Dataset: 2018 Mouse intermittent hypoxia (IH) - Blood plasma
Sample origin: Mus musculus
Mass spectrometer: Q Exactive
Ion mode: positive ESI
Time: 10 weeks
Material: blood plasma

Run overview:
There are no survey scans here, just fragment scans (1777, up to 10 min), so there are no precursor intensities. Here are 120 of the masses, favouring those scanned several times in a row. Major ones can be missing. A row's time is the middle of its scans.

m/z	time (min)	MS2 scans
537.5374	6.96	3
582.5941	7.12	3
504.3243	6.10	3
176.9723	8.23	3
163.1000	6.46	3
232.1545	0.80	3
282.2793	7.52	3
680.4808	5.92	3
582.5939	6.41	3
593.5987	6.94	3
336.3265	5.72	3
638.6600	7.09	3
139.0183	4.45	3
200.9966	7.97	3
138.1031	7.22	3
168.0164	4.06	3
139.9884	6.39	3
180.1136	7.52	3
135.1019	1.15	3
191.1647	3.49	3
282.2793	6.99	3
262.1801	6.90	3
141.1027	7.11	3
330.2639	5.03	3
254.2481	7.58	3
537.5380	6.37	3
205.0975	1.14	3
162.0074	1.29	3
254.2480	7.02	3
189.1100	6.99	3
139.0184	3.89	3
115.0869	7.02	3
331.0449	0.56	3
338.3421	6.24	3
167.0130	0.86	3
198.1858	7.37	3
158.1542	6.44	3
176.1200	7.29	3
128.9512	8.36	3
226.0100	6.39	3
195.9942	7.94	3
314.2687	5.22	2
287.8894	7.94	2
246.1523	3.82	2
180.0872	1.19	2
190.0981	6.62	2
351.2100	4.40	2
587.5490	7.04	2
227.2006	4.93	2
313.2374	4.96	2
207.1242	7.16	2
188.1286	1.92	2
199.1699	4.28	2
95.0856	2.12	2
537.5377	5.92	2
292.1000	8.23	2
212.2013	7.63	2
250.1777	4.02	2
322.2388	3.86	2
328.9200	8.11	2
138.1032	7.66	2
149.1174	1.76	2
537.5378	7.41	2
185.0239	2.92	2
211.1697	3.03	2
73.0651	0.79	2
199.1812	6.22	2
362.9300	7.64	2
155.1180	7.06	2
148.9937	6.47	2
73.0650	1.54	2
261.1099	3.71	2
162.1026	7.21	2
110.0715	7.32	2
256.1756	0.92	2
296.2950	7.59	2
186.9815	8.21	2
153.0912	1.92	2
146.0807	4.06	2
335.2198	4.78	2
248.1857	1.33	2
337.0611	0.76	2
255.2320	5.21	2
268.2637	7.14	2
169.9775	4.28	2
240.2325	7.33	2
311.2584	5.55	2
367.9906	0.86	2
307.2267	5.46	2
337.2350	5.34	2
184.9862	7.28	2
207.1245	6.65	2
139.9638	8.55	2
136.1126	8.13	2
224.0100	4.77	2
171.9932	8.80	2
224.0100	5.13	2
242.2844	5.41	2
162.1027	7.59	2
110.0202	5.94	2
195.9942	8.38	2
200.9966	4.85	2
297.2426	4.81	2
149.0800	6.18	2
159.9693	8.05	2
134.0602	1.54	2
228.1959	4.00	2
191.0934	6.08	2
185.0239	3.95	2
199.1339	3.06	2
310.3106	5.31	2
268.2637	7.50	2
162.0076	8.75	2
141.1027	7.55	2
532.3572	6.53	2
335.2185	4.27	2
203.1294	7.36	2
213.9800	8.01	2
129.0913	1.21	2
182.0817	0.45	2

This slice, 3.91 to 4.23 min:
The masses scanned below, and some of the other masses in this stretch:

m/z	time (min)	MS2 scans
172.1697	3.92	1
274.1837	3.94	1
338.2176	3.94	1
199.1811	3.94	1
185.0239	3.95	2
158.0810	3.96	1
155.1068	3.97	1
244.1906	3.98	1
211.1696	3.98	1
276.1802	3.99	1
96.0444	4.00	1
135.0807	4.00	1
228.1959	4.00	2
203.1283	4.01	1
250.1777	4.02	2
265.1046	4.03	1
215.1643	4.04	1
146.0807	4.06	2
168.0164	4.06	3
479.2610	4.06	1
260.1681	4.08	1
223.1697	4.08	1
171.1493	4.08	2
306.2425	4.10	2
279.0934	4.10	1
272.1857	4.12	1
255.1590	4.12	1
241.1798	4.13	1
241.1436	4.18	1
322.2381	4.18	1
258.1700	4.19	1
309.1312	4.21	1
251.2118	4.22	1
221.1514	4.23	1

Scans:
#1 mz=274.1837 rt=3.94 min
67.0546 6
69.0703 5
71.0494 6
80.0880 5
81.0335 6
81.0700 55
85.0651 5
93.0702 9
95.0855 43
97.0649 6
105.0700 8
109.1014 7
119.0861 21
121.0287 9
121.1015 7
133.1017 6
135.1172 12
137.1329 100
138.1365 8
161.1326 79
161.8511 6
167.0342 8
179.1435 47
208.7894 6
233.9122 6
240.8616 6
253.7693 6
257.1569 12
Composition C14H28NO2S+; not identified further.
Assigned peaks:
67.0546 C5H7+
69.0703 C5H9+
71.0494 C4H7O+
81.0335 C5H5O+
81.0700 C6H9+ (loss of C8H19NO2S)
85.0651 C5H9O+ (loss of C9H19NOS)
93.0702 C7H9+
95.0855 C7H11+ (loss of C7H17NO2S)
97.0649 C6H9O+ (loss of C8H19NOS)
105.0700 C8H9+
109.1014 C8H13+ (loss of C6H15NO2S)
119.0861 C9H11+
121.1015 C9H13+
133.1017 C10H13+
135.1172 C10H15+
137.1329 C10H17+ (loss of C4H11NO2S)
161.1326 C12H17+
179.1435 C12H19O+
257.1569 C14H25O2S+ (loss of NH3)

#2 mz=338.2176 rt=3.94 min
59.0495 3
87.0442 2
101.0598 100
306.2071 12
Best ion formula, uncertain: C15H32NO7+.
Ranked candidates for C15H28O7 [M+NH4]+:
2-[2-[2-(2-acetyloxypropoxy)propoxy]propoxy]ethyl acetate, CC(=O)OCCOCC(C)OCC(C)OCC(C)OC(C)=O: 14%
other: 86%
Assigned peaks:
101.0598 C5H9O2+

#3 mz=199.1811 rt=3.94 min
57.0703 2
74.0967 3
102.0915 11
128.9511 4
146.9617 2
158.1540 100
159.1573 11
Composition C11H23N2O+; not identified further.
Assigned peaks:
102.0915 C5H12NO+ (loss of C6H11N)
158.1540 C9H20NO+ (loss of C2H3N)

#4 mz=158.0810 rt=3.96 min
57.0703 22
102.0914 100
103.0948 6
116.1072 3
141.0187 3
Composition C7H12NO3+; not identified further.
Assigned peaks:
57.0703 C4H9+ (loss of C3H3NO3)
102.0914 C5H12NO+ (loss of C2O2)

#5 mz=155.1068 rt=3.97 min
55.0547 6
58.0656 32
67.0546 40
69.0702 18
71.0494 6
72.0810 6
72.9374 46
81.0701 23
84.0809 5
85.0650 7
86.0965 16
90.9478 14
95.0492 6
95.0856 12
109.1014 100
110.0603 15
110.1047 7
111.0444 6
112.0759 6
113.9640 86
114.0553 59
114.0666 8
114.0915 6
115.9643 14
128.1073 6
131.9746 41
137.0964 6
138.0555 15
Losses from the precursor: CH2O2 to 109.1014, C2H4O2 to 95.0856. By mass alone: 137.0964 C9H13O+, 114.0915 C6H12NO+, 114.0666 C4H8N3O+, 112.0759 C6H10NO+, 111.0444 C6H7O2+, 110.0603 C6H8NO+, 109.1014 C8H13+, 95.0856 C7H11+, 95.0492 C6H7O+, 86.0965 C5H12N+, 85.0650 C5H9O+, 84.0809 C5H10N+, 81.0701 C6H9+, 71.0494 C4H7O+, 69.0702 C5H9+, 67.0546 C5H7+, 55.0547 C4H7+.

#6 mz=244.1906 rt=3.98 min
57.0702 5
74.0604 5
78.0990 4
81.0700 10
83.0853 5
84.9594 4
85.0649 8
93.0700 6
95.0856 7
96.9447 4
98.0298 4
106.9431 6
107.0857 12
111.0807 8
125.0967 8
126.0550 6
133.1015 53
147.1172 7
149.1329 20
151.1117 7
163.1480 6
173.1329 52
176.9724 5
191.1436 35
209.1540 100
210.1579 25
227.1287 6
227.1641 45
Composition C13H26NO3+; not identified further.
Assigned peaks:
57.0702 C4H9+ (loss of C9H17NO3)
81.0700 C6H9+ (loss of C7H17NO3)
83.0853 C6H11+ (loss of C7H15NO3)
85.0649 C5H9O+ (loss of C8H17NO2)
93.0700 C7H9+
95.0856 C7H11+ (loss of C6H15NO3)
107.0857 C8H11+
111.0807 C7H11O+ (loss of C6H15NO2)
125.0967 C8H13O+ (loss of C5H13NO2)
133.1015 C10H13+
147.1172 C11H15+
149.1329 C11H17+
151.1117 C10H15O+
163.1480 C12H19+
173.1329 C13H17+
191.1436 C13H19O+ (loss of 2 H2O + NH3)
209.1540 C13H21O2+ (loss of H2O + NH3)
227.1641 C13H23O3+ (loss of NH3)

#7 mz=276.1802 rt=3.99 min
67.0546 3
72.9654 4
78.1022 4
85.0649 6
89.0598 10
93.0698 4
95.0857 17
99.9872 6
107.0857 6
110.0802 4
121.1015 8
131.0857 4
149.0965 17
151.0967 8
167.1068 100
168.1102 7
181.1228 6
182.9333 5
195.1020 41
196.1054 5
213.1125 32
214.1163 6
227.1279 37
Ion C13H26NO5+, likely [M+NH4]+ of C13H22O5; structure open.
Ranked candidates for C13H22O5 [M+NH4]+:
dimethyl 4-oxoundecanedioate, COC(=O)CCCCCCC(=O)CCC(=O)OC: 43%
dimethyl 6-oxoundecanedioate, COC(=O)CCCCC(=O)CCCCC(=O)OC: 9%
dimethyl 5-oxoundecanedioate, COC(=O)CCCCCC(=O)CCCC(=O)OC: 6%
dimethyl 2-(4-oxobutyl)heptanedioate, COC(=O)CCCCC(CCCC=O)C(=O)OC: 6%
other: 36%
Assigned peaks:
85.0649 C5H9O+ (loss of C8H17NO4)
89.0598 C4H9O2+ (loss of C9H17NO3)
93.0698 C7H9+
95.0857 C7H11+ (loss of C6H15NO5)
107.0857 C8H11+
121.1015 C9H13+
131.0857 C10H11+
149.0965 C10H13O+
151.0967 C6H15O4+ (loss of C7H11NO)
167.1068 C10H15O2+
181.1228 C11H17O2+
195.1020 C11H15O3+
213.1125 C11H17O4+
227.1279 C12H19O4+

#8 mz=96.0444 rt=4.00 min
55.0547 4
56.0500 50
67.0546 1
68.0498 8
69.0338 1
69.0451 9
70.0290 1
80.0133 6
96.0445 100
Ion C5H6NO+, likely [M+H]+ of C5H5NO; structure open.
Ranked candidates for C5H5NO [M+H]+:
3-hydroxypyridine, Oc1cccnc1: 6%
4-Pyridinol, O=c1cc[nH]cc1: 4%
other: 90%
Assigned peaks:
68.0498 C4H6N+ (loss of CO)
80.0133 C4H2NO+ (loss of CH4)
96.0445 C5H6NO+ (precursor)

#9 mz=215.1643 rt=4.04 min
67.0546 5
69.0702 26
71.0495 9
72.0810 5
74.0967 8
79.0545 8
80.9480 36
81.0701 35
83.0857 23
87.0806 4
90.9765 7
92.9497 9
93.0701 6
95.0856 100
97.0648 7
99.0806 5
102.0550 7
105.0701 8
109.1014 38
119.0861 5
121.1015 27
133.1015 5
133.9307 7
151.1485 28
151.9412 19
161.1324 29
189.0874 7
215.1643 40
Ion C12H23O3+, likely [M+H]+ of C12H22O3; structure open.
Ranked candidates for C12H22O3 [M+H]+:
11-Oxododecanoic acid, CC(=O)CCCCCCCCCC(=O)O: 10%
other: 90%
Assigned peaks:
67.0546 C5H7+ (loss of C7H16O3)
69.0702 C5H9+ (loss of C7H14O3)
71.0495 C4H7O+ (loss of C8H16O2)
79.0545 C6H7+
81.0701 C6H9+ (loss of C6H14O3)
83.0857 C6H11+ (loss of C6H12O3)
87.0806 C5H11O+ (loss of C7H12O2)
93.0701 C7H9+
95.0856 C7H11+ (loss of C5H12O3)
97.0648 C6H9O+ (loss of C6H14O2)
99.0806 C6H11O+ (loss of C6H12O2)
105.0701 C8H9+
109.1014 C8H13+ (loss of C4H10O3)
119.0861 C9H11+
121.1015 C9H13+
133.1015 C10H13+
151.1485 C11H19+ (loss of CH2O2 + H2O)
161.1324 C12H17+ (loss of 3 H2O)
215.1643 C12H23O3+ (precursor)

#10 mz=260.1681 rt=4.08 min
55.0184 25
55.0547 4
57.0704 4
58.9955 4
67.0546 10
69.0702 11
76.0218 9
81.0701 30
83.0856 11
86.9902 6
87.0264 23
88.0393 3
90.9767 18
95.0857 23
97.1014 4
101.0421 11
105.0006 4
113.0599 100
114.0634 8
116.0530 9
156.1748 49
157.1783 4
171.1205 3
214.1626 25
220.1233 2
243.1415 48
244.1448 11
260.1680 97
Ion C13H26NO2S+, likely [M+H]+ of C13H25NO2S; structure open.
Ranked candidates for C13H25NO2S [M+H]+:
2-nonyl-1,3-thiazolidine-4-carboxylic acid, CCCCCCCCCC1NC(C(=O)O)CS1: 43%
other: 57%
Assigned peaks:
55.0184 C3H3O+
58.9955 C2H3S+
67.0546 C5H7+ (loss of C8H19NO2S)
69.0702 C5H9+ (loss of C8H17NO2S)
76.0218 C2H6NS+ (loss of C11H20O2)
81.0701 C6H9+ (loss of C7H17NO2S)
83.0856 C6H11+ (loss of C7H15NO2S)
86.9902 C3H3OS+ (loss of C10H23NO)
87.0264 C4H7S+ (loss of C9H19NO2)
95.0857 C7H11+ (loss of C6H15NO2S)
97.1014 C7H13+ (loss of C6H13NO2S)
101.0421 C5H9S+ (loss of C8H17NO2)
105.0006 C3H5O2S+ (loss of C10H21N)
113.0599 C6H9O2+ (loss of C7H17NS)
116.0530 C5H10NS+ (loss of C8H16O2)
156.1748 C10H22N+ (loss of C3H4O2S)
214.1626 C12H24NS+ (loss of CH2O2)
243.1415 C13H23O2S+ (loss of NH3)
260.1680 C13H26NO2S+ (precursor)

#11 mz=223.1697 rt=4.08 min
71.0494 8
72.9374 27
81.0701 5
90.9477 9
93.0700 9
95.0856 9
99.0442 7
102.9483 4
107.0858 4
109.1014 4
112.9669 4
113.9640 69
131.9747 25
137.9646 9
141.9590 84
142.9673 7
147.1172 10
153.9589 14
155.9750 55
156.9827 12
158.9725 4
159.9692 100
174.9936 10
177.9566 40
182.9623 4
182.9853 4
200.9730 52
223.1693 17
Composition C14H23O2+; not identified further. This ion alone may not settle the call. Much of the strong signal is not assigned to this ion.

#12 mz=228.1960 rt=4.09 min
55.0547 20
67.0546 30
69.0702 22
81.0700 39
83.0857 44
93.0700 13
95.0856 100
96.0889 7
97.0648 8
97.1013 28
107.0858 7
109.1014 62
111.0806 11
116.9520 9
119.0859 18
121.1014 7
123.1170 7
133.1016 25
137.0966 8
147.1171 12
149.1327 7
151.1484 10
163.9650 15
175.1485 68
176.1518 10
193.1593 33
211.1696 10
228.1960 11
Composition C13H26NO2+; not identified further.
Assigned peaks:
55.0547 C4H7+ (loss of C9H19NO2)
67.0546 C5H7+ (loss of C8H19NO2)
69.0702 C5H9+ (loss of C8H17NO2)
81.0700 C6H9+ (loss of C7H17NO2)
83.0857 C6H11+ (loss of C7H15NO2)
93.0700 C7H9+
95.0856 C7H11+ (loss of C6H15NO2)
97.0648 C6H9O+ (loss of C7H17NO)
97.1013 C7H13+ (loss of C6H13NO2)
107.0858 C8H11+
109.1014 C8H13+ (loss of C5H13NO2)
111.0806 C7H11O+ (loss of C6H15NO)
119.0859 C9H11+
121.1014 C9H13+
123.1170 C9H15+ (loss of C4H11NO2)
133.1016 C10H13+
147.1171 C11H15+
149.1327 C11H17+
151.1484 C11H19+ (loss of C2H7NO2)
175.1485 C13H19+ (loss of 2 H2O + NH3)
193.1593 C13H21O+ (loss of H2O + NH3)
211.1696 C13H23O2+ (loss of NH3)
228.1960 C13H26NO2+ (precursor)

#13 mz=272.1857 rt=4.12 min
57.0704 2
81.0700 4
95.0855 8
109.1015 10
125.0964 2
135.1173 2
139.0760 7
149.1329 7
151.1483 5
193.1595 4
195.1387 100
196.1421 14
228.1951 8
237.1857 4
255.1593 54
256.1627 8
Composition C14H26NO4+; not identified further.
Assigned peaks:
95.0855 C7H11+ (loss of C7H15NO4)
109.1015 C8H13+ (loss of C6H13NO4)
139.0760 C8H11O2+ (loss of C6H15NO2)
149.1329 C11H17+ (loss of C3H9NO4)
151.1483 C11H19+ (loss of C3H7NO4)
193.1595 C13H21O+ (loss of CH5NO3)
195.1387 C12H19O2+ (loss of C2H7NO2)
255.1593 C14H23O4+ (loss of NH3)

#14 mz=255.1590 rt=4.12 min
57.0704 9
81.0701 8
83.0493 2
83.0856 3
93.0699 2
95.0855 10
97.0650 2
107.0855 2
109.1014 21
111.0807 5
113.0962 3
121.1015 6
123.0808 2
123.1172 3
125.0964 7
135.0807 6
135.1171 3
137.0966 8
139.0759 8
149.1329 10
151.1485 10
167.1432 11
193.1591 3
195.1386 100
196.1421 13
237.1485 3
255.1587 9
Composition C14H23O4+; not identified further.
Assigned peaks:
57.0704 C4H9+ (loss of C10H14O4)
81.0701 C6H9+ (loss of C8H14O4)
95.0855 C7H11+ (loss of C7H12O4)
109.1014 C8H13+ (loss of C6H10O4)
111.0807 C7H11O+ (loss of C7H12O3)
121.1015 C9H13+ (loss of C5H10O4)
125.0964 C8H13O+ (loss of C6H10O3)
135.0807 C9H11O+ (loss of C5H12O3)
137.0966 C9H13O+ (loss of C5H10O3)
139.0759 C8H11O2+ (loss of C6H12O2)
149.1329 C11H17+ (loss of C3H6O4)
151.1485 C11H19+ (loss of C3H4O4)
167.1432 C11H19O+ (loss of C3H4O3)
195.1386 C12H19O2+ (loss of C2H4O2)
255.1587 C14H23O4+ (precursor)

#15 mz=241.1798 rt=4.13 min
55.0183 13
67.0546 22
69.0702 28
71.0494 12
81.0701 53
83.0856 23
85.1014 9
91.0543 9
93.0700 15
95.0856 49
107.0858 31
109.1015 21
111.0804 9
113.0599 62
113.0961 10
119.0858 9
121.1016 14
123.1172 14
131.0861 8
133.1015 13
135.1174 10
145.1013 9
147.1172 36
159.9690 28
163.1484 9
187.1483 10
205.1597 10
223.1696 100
Ion C14H25O3+, likely [M+H]+ of C14H24O3; structure open.
Ranked candidates for C14H24O3 [M+H]+:
CC(=O)CCCCCCCC(=O)CCC(C)=O (in silico): 9%
tetradecane-2,6,13-trione, CC(=O)CCCCCCC(=O)CCCC(C)=O: 6%
tetradecane-2,5,8-trione, CCCCCCC(=O)CCC(=O)CCC(C)=O: 3%
other: 82%
Assigned peaks:
55.0183 C3H3O+ (loss of C11H22O2)
67.0546 C5H7+ (loss of C9H18O3)
69.0702 C5H9+ (loss of C9H16O3)
71.0494 C4H7O+ (loss of C10H18O2)
81.0701 C6H9+ (loss of C8H16O3)
83.0856 C6H11+ (loss of C8H14O3)
85.1014 C6H13+ (loss of C8H12O3)
91.0543 C7H7+
93.0700 C7H9+ (loss of C7H16O3)
95.0856 C7H11+ (loss of C7H14O3)
107.0858 C8H11+ (loss of C6H14O3)
109.1015 C8H13+ (loss of C6H12O3)
111.0804 C7H11O+ (loss of C7H14O2)
113.0599 C6H9O2+ (loss of C8H16O)
113.0961 C7H13O+ (loss of C7H12O2)
119.0858 C9H11+
121.1016 C9H13+ (loss of C5H12O3)
123.1172 C9H15+ (loss of C5H10O3)
131.0861 C10H11+
135.1174 C10H15+ (loss of C4H10O3)
145.1013 C11H13+
147.1172 C11H15+
163.1484 C12H19+ (loss of C2H6O3)
187.1483 C14H19+ (loss of 3 H2O)
205.1597 C14H21O+ (loss of 2 H2O)
223.1696 C14H23O2+ (loss of H2O)

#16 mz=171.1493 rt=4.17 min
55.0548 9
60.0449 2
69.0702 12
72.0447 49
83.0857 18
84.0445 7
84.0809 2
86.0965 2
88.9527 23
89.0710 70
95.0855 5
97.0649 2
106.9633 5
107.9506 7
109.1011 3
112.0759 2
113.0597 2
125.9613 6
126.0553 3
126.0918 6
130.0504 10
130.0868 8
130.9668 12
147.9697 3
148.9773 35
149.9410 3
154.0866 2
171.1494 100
Composition C9H19N2O+; not identified further.
Ranked candidates for C9H18N2O [M+H]+:
3-Cyclohexyl-1,1-dimethylurea, CN(C)C(=O)NC1CCCCC1: 38%
other: 62%
Assigned peaks:
55.0548 C4H7+ (loss of C5H12N2O)
69.0702 C5H9+ (loss of C4H10N2O)
72.0447 C3H6NO+ (loss of C6H13N)
83.0857 C6H11+ (loss of C3H8N2O)
84.0445 C4H6NO+ (loss of C5H13N)
89.0710 C3H9N2O+ (loss of C6H10)
95.0855 C7H11+ (loss of C2H8N2O)
109.1011 C8H13+ (loss of CH6N2O)
126.0918 C7H12NO+ (loss of C2H7N)
171.1494 C9H19N2O+ (precursor)

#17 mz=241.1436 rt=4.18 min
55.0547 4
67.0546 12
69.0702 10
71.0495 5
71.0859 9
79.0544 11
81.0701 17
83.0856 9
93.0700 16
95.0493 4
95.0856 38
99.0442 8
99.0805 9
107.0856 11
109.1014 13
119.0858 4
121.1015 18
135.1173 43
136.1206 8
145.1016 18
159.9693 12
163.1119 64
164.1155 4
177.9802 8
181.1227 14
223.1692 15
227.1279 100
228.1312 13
Ion C13H21O4+, likely [M+H]+ of C13H20O4; structure open.
Assigned peaks:
55.0547 C4H7+ (loss of C9H14O4)
67.0546 C5H7+ (loss of C8H14O4)
69.0702 C5H9+ (loss of C8H12O4)
71.0495 C4H7O+ (loss of C9H14O3)
71.0859 C5H11+ (loss of C8H10O4)
79.0544 C6H7+ (loss of C7H14O4)
81.0701 C6H9+ (loss of C7H12O4)
83.0856 C6H11+ (loss of C7H10O4)
93.0700 C7H9+ (loss of C6H12O4)
95.0856 C7H11+ (loss of C6H10O4)
99.0442 C5H7O2+ (loss of C8H14O2)
99.0805 C6H11O+ (loss of C7H10O3)
107.0856 C8H11+ (loss of C5H10O4)
109.1014 C8H13+ (loss of C5H8O4)
119.0858 C9H11+ (loss of C4H10O4)
121.1015 C9H13+ (loss of C4H8O4)
135.1173 C10H15+ (loss of C3H6O4)
145.1016 C11H13+
163.1119 C11H15O+ (loss of C2H6O3)
181.1227 C11H17O2+ (loss of C2H4O2)
227.1279 C12H19O4+ (loss of CH2)

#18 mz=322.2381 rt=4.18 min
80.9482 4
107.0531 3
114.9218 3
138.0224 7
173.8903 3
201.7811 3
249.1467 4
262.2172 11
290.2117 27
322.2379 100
Composition C19H32NO3+; not identified further.
Ranked candidates for C19H31NO3 [M+H]+:
COC(=O)CC1(CN2CC3(CCCCC3)CC2=O)CCCCC1 (in silico): 5%
CCCCOc1ccc(NC(=O)C(C)(CC(C)C)OC)cc1C: 5%
methyl 12-(4-hydroxyanilino)dodecanoate, COC(=O)CCCCCCCCCCCNc1ccc(O)cc1: 4%
2-methoxy-2-methyl-N-(3-methyl-4-propoxyphenyl)heptanamide, CCCCCC(C)(OC)C(=O)Nc1ccc(OCCC)c(C)c1: 4%
other: 82%
Assigned peaks:
262.2172 C17H28NO+ (loss of C2H4O2)
290.2117 C18H28NO2+ (loss of CH4O)
322.2379 C19H32NO3+ (precursor)

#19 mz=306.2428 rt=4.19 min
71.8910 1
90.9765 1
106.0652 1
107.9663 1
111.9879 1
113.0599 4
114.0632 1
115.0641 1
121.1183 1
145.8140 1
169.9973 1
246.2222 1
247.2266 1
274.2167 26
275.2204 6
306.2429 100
Composition C19H32NO2+; not identified further.
Assigned peaks:
113.0599 C6H9O2+ (loss of C13H23N)
274.2167 C18H28NO+ (loss of CH4O)
306.2429 C19H32NO2+ (precursor)

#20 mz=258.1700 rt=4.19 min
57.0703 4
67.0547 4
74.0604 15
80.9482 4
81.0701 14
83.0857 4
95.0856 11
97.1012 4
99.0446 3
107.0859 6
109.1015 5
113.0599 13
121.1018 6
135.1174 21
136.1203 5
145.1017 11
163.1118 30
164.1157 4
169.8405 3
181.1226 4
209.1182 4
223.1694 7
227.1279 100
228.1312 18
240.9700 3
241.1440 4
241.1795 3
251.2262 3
Elutes with scan 17, and together they fit one molecule, C13H20O4, as [M+H]+ there and [M+NH4]+ here. That would make the ion C13H24NO4+.
Assigned peaks:
81.0701 C6H9+ (loss of C7H15NO4)
95.0856 C7H11+ (loss of C6H13NO4)
107.0859 C8H11+ (loss of C5H13NO4)
109.1015 C8H13+ (loss of C5H11NO4)
113.0599 C6H9O2+ (loss of C7H15NO2)
121.1018 C9H13+ (loss of C4H11NO4)
135.1174 C10H15+ (loss of C3H9NO4)
145.1017 C11H13+
163.1118 C11H15O+
227.1279 C12H19O4+ (loss of CH5N)

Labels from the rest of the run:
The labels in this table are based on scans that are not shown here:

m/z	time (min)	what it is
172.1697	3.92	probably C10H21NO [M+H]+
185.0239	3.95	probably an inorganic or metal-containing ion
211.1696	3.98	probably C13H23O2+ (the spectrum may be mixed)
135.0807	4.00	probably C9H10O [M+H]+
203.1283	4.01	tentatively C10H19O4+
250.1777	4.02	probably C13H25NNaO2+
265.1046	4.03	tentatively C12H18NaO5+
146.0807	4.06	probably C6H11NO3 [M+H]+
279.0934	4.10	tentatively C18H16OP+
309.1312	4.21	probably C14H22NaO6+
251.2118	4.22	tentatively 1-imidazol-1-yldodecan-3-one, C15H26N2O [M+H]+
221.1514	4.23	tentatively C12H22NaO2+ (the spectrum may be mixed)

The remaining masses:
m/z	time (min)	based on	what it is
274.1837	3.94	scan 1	C14H28NO2S+
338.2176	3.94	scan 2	tentatively C15H32NO7+
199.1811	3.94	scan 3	C11H23N2O+
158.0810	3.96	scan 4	C7H12NO3+
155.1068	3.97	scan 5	unlabelled
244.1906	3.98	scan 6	C13H26NO3+
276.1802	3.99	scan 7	probably C13H22O5 [M+NH4]+
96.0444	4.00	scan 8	probably C5H5NO [M+H]+
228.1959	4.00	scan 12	C13H26NO2+
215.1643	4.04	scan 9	probably C12H22O3 [M+H]+
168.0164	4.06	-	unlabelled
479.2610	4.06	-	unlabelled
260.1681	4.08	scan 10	probably C13H25NO2S [M+H]+
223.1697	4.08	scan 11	probably C14H23O2+ (the spectrum may be mixed)
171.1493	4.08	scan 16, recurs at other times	C9H19N2O+ (perhaps background, or a peak's tail)
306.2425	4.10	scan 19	C19H32NO2+
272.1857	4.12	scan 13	C14H26NO4+
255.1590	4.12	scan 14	C14H23O4+
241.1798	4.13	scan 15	probably C14H24O3 [M+H]+
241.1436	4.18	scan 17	probably C13H20O4 [M+H]+
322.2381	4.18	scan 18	C19H32NO3+
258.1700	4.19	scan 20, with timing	probably [M+NH4]+ of the molecule that gives 241.1436 (C13H20O4)

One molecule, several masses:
- At 4.18 min, 2 masses probably come from one molecule, C13H20O4: 241.1436 [M+H]+ and 258.1700 [M+NH4]+.